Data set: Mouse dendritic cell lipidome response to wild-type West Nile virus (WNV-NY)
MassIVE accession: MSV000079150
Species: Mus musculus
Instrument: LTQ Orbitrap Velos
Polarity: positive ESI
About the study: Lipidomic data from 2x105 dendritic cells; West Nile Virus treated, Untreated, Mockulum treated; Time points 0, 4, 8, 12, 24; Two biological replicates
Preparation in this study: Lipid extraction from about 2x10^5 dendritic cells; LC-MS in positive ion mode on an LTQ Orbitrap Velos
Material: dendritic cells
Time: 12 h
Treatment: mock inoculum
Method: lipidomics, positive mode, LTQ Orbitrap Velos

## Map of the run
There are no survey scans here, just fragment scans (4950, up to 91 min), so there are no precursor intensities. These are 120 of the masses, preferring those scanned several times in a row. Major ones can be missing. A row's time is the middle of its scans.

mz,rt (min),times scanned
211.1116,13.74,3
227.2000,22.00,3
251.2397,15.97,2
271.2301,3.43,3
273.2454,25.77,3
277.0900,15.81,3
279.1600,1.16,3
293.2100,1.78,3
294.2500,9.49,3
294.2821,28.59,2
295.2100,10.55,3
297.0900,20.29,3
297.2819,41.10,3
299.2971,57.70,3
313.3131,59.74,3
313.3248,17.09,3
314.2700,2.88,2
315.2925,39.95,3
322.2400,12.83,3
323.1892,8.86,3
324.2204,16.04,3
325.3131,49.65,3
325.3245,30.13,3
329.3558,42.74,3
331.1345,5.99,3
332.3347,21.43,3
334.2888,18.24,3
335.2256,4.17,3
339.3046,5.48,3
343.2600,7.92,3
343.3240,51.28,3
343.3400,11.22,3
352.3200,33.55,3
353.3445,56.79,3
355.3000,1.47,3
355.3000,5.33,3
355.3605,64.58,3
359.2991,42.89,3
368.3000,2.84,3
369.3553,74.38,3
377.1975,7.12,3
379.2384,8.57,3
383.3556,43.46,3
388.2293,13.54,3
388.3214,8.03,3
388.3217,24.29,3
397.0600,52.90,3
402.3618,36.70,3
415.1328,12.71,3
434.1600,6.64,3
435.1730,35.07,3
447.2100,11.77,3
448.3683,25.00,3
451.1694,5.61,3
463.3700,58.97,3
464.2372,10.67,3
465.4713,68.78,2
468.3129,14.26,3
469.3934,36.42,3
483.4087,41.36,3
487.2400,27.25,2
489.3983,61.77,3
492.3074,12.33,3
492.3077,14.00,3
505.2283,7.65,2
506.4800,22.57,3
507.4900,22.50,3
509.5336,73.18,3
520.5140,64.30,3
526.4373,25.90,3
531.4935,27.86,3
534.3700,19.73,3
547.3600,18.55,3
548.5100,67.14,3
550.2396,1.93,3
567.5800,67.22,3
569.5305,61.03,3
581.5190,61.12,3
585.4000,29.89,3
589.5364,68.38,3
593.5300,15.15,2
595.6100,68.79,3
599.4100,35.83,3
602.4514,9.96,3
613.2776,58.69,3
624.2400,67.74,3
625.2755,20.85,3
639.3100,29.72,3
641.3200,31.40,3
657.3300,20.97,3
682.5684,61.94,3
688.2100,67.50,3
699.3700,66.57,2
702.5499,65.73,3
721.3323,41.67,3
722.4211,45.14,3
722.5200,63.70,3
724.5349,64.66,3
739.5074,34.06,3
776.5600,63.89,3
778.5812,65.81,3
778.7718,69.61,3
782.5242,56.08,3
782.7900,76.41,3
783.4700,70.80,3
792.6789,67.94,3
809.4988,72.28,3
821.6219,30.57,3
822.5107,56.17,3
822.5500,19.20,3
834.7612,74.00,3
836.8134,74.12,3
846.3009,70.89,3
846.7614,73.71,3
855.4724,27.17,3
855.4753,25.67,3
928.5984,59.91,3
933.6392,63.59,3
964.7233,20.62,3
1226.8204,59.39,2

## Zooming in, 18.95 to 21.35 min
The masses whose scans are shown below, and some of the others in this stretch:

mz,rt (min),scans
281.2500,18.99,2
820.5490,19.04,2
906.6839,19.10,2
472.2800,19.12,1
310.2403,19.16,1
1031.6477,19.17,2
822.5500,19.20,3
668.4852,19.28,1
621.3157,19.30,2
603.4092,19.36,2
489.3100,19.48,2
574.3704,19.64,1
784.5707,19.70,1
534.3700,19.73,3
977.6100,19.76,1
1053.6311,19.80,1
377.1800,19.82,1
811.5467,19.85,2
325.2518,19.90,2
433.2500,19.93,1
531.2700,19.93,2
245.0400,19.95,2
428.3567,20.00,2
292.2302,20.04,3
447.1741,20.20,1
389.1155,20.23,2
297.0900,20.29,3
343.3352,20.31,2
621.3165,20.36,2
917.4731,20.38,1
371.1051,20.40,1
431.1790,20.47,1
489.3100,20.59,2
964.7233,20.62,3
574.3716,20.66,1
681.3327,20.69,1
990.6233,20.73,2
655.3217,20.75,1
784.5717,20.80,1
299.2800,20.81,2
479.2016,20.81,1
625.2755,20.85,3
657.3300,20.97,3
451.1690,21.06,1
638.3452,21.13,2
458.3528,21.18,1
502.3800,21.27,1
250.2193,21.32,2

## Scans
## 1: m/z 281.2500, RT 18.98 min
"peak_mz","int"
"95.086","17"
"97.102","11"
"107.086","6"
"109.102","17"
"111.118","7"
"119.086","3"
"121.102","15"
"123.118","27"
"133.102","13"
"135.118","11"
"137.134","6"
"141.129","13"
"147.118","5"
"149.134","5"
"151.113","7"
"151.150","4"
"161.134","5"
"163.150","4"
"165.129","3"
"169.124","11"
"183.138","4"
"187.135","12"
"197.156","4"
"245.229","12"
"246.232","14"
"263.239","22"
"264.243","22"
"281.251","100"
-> Composition C18H33O2+; not identified further.
Peak formulas, by exact mass:
m/z 95.086 C7H11+
m/z 97.102 C7H13+
m/z 107.086 C8H11+
m/z 109.102 C8H13+
m/z 111.118 C8H15+
m/z 119.086 C9H11+
m/z 121.102 C9H13+
m/z 123.118 C9H15+
m/z 133.102 C10H13+
m/z 135.118 C10H15+
m/z 137.134 C10H17+
m/z 141.129 C9H17O+
m/z 147.118 C11H15+
m/z 149.134 C11H17+
m/z 151.113 C10H15O+
m/z 151.150 C11H19+
m/z 163.150 C12H19+
m/z 165.129 C11H17O+
m/z 169.124 C10H17O2+
m/z 197.156 C12H21O2+
m/z 245.229 C18H29+
m/z 263.239 C18H31O+
m/z 281.251 C18H33O2+ precursor

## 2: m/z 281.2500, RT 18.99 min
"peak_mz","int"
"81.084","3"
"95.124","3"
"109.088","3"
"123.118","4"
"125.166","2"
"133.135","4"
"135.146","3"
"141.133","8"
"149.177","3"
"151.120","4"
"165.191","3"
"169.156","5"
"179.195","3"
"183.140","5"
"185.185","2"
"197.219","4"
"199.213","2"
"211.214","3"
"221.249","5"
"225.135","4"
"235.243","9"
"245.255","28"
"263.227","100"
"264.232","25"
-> Best ion formula, uncertain: C18H33O2+. Some main peaks are unassigned, so the spectrum may be mixed.

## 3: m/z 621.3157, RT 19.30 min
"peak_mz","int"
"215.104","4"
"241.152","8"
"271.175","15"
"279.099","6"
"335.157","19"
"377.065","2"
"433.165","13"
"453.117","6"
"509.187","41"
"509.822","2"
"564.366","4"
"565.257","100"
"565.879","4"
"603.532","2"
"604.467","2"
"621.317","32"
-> Composition C33H51O7P2+; not identified further. This scan alone may not settle the call.

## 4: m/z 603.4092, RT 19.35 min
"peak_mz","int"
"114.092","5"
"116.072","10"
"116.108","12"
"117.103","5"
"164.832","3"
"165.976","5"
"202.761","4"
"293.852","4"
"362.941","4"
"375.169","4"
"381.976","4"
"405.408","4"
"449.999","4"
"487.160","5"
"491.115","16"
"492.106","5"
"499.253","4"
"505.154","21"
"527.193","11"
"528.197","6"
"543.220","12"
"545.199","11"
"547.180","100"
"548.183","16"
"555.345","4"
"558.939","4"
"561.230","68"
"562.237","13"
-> Small ions: 116.108 C6H14NO+, 116.072 C5H10NO2+.

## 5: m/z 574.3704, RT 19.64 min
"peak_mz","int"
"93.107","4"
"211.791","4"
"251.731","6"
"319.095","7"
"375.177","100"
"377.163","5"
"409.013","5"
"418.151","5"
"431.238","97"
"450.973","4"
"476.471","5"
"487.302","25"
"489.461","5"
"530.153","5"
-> Formula candidates: C33H53NO5P+, score 0.17.

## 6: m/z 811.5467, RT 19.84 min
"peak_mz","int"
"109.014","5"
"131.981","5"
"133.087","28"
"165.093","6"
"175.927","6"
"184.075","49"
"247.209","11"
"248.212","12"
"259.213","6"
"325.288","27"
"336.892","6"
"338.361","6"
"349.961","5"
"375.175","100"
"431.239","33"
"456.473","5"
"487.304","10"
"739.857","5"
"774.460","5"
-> Small ions: 165.093 C10H13O2+, 133.087 C6H13O3+.

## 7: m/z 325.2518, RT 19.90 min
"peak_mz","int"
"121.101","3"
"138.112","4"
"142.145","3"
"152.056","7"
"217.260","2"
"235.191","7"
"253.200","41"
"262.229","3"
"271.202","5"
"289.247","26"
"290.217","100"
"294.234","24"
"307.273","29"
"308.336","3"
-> Composition C18H33N2O3+; not identified further. This scan alone may not settle the call.

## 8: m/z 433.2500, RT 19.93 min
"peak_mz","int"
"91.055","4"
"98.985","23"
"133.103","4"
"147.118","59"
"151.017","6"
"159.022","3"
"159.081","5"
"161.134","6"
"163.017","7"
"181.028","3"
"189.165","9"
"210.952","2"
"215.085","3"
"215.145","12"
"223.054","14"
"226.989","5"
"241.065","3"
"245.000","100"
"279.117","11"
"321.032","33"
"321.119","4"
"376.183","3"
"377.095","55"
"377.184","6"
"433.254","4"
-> Small ions: 161.134 C12H17+, 147.118 C11H15+.

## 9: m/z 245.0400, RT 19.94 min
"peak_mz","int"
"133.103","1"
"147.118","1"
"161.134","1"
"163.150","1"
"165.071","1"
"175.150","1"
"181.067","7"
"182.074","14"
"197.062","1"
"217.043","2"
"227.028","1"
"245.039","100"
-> Best ion formula, uncertain: C14H10ClO2+.
Peak formulas, by exact mass:
m/z 165.071 C13H9+
m/z 181.067 C13H9O+
m/z 182.074 C13H10O+•
m/z 197.062 C13H9O2+
m/z 217.043 C13H10ClO+
m/z 227.028 C14H8ClO+
m/z 245.039 C14H10ClO2+ precursor

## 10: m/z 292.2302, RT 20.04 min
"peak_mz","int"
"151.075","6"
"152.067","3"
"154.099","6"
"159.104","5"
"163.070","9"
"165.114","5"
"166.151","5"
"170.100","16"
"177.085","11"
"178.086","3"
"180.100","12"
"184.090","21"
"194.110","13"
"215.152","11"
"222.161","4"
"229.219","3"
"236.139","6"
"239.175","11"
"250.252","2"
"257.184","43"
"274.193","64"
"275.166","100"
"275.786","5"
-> Best ion formula, uncertain: C18H30NO2+. Some main peaks are unassigned, so the spectrum may be mixed.

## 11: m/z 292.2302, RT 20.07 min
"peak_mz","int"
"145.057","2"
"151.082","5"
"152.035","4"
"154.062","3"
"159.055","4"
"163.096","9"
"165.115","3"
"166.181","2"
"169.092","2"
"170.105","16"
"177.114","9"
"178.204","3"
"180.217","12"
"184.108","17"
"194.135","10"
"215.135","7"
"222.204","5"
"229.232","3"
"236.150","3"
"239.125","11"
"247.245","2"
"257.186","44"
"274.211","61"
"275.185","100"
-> Best ion formula, uncertain: C18H30NO2+. Some main peaks are unassigned, so the spectrum may be mixed.

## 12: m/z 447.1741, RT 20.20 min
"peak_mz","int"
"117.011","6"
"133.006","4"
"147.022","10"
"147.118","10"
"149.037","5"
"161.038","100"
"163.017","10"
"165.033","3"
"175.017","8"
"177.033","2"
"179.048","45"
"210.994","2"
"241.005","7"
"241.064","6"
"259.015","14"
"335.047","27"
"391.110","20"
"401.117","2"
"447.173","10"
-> Precursor loses C4H8 to 391.110. Small ions: 147.118 C11H15+. Formula candidates: C20H33O7P2+, score 0.22.

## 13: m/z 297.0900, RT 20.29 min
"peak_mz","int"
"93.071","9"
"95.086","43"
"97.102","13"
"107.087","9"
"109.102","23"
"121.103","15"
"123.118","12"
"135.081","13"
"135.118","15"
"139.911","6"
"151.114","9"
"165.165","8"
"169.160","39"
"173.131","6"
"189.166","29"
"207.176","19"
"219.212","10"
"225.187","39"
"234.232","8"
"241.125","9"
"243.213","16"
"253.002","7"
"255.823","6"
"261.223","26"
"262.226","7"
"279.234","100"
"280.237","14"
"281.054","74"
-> Best ion formula, uncertain: C16H13N2O4+. This spectrum alone may not be enough to confirm it.

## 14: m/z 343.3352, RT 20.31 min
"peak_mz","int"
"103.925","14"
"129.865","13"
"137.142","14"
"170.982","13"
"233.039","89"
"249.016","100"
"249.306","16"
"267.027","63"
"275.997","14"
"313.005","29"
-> Best ion formula, uncertain: C20H43N2O2+. This scan alone may not settle the call.

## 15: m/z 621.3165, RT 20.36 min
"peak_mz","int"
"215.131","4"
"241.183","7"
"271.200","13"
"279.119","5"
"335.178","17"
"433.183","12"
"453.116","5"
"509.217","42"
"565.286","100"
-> Composition C33H51O7P2+; not identified further. This scan alone may not settle the call.

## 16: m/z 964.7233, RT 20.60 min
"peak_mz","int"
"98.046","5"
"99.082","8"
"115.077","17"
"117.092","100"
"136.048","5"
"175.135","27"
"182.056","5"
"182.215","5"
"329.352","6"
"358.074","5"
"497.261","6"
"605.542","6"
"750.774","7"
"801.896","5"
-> Likely CC(O)COC(C)COC(C)COC(C)COC(C)COC(C)COC(C)COC(C)COC(C)COC(C)COC(C)COC(C)COC(C)COC(C)COC(C)COC(C)CO (C48H98O17, [M+NH4]+). Class: Organooxygen compounds.
Structure candidates for C48H98O17 [M+NH4]+, most likely first:
CC(O)COC(C)COC(C)COC(C)COC(C)COC(C)COC(C)COC(C)COC(C)COC(C)COC(C)COC(C)COC(C)COC(C)COC(C)COC(C)CO (0.72)
other (0.28)
Peak formulas, by exact mass:
m/z 99.082 C6H11O+
m/z 115.077 C6H11O2+
m/z 117.092 C6H13O2+
m/z 175.135 C9H19O3+
m/z 605.542 C35H73O7+

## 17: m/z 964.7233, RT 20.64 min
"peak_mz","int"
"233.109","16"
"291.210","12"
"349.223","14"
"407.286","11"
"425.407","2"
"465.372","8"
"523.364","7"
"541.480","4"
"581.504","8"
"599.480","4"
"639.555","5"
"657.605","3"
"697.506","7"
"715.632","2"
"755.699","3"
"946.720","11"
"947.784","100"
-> Composition C48H102NO17+; not identified further. This scan alone may not settle the call. Some main peaks are unassigned, so the spectrum may be mixed.

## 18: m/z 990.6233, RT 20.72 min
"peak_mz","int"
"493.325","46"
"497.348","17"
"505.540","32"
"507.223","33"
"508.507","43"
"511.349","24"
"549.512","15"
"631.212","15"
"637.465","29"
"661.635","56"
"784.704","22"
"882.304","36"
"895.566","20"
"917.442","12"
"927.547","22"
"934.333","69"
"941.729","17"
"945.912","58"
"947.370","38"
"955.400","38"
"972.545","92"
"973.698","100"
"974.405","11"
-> Best ion formula, uncertain: C58H90NO8P2+. Another ion of the same compound would help confirm this.

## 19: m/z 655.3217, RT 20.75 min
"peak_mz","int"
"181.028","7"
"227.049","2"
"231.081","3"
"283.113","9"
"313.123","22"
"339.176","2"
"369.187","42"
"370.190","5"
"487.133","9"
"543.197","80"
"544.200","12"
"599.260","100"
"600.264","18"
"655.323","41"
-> Best formula C35H39FN8O4 as [M+H]+; not identified further.
Peak formulas, by exact mass:
m/z 487.133 C23H16FN8O4+
m/z 543.197 C27H24FN8O4+
m/z 599.260 C31H32FN8O4+
m/z 655.323 C35H40FN8O4+ precursor

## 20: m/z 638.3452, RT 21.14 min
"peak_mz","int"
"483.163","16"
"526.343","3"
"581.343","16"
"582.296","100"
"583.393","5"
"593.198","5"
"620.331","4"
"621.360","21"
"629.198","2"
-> Formula candidates: C33H54NO7P2+, score 0.84. The first would be C33H53NO7P2 as [M+H]+.

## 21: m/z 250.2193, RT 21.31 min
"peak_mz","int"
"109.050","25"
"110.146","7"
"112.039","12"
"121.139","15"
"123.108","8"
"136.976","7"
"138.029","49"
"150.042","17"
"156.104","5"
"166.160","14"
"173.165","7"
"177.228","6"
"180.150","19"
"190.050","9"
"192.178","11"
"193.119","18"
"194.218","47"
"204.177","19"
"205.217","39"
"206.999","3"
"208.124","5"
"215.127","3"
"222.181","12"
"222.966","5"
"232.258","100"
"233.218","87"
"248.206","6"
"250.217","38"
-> Precursor loses C2H6O to 204.177. Small ions: 166.160 C11H20N+.

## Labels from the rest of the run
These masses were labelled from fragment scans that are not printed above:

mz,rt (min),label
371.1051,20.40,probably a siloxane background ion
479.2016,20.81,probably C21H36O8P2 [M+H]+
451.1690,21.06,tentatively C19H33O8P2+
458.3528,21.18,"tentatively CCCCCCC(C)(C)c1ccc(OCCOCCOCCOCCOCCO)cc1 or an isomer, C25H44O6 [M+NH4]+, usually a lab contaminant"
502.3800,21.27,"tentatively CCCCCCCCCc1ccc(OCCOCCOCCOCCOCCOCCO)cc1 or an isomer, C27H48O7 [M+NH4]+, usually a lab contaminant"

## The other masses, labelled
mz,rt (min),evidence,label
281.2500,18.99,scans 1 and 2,C18H33O2+
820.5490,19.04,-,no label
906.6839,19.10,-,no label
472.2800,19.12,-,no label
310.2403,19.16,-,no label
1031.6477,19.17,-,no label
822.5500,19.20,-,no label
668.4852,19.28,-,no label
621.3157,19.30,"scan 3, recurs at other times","probably C33H51O7P2+ (perhaps background, or a peak's tail)"
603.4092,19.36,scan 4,no label
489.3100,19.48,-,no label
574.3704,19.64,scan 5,no label
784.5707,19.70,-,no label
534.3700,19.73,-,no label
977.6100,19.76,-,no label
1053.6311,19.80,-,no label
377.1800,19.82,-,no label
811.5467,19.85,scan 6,no label
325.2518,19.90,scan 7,probably C18H33N2O3+
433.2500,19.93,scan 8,no label
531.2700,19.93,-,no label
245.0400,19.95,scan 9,tentatively C14H10ClO2+
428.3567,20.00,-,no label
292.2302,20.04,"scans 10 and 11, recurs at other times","tentatively C18H30NO2+ (the spectrum may be mixed) (perhaps background, or a peak's tail)"
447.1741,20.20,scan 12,no label
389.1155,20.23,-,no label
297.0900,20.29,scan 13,tentatively C16H13N2O4+
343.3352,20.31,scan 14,tentatively C20H43N2O2+
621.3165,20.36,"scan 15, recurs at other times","probably C33H51O7P2+ (perhaps background, or a peak's tail)"
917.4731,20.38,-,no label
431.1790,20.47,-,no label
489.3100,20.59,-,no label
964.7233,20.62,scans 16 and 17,"likely CC(O)COC(C)COC(C)COC(C)COC(C)COC(C)COC(C)COC(C)COC(C)COC(C)COC(C)COC(C)COC(C)COC(C)COC(C)COC(C)CO, C48H98O17 [M+NH4]+, usually a lab contaminant"
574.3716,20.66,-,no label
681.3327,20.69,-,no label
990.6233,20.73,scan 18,tentatively C58H90NO8P2+
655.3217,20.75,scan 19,probably C35H39FN8O4 [M+H]+
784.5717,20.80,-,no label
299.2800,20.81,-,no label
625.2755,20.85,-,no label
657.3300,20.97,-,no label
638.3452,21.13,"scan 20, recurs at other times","no label (perhaps background, or a peak's tail)"
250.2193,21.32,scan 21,no label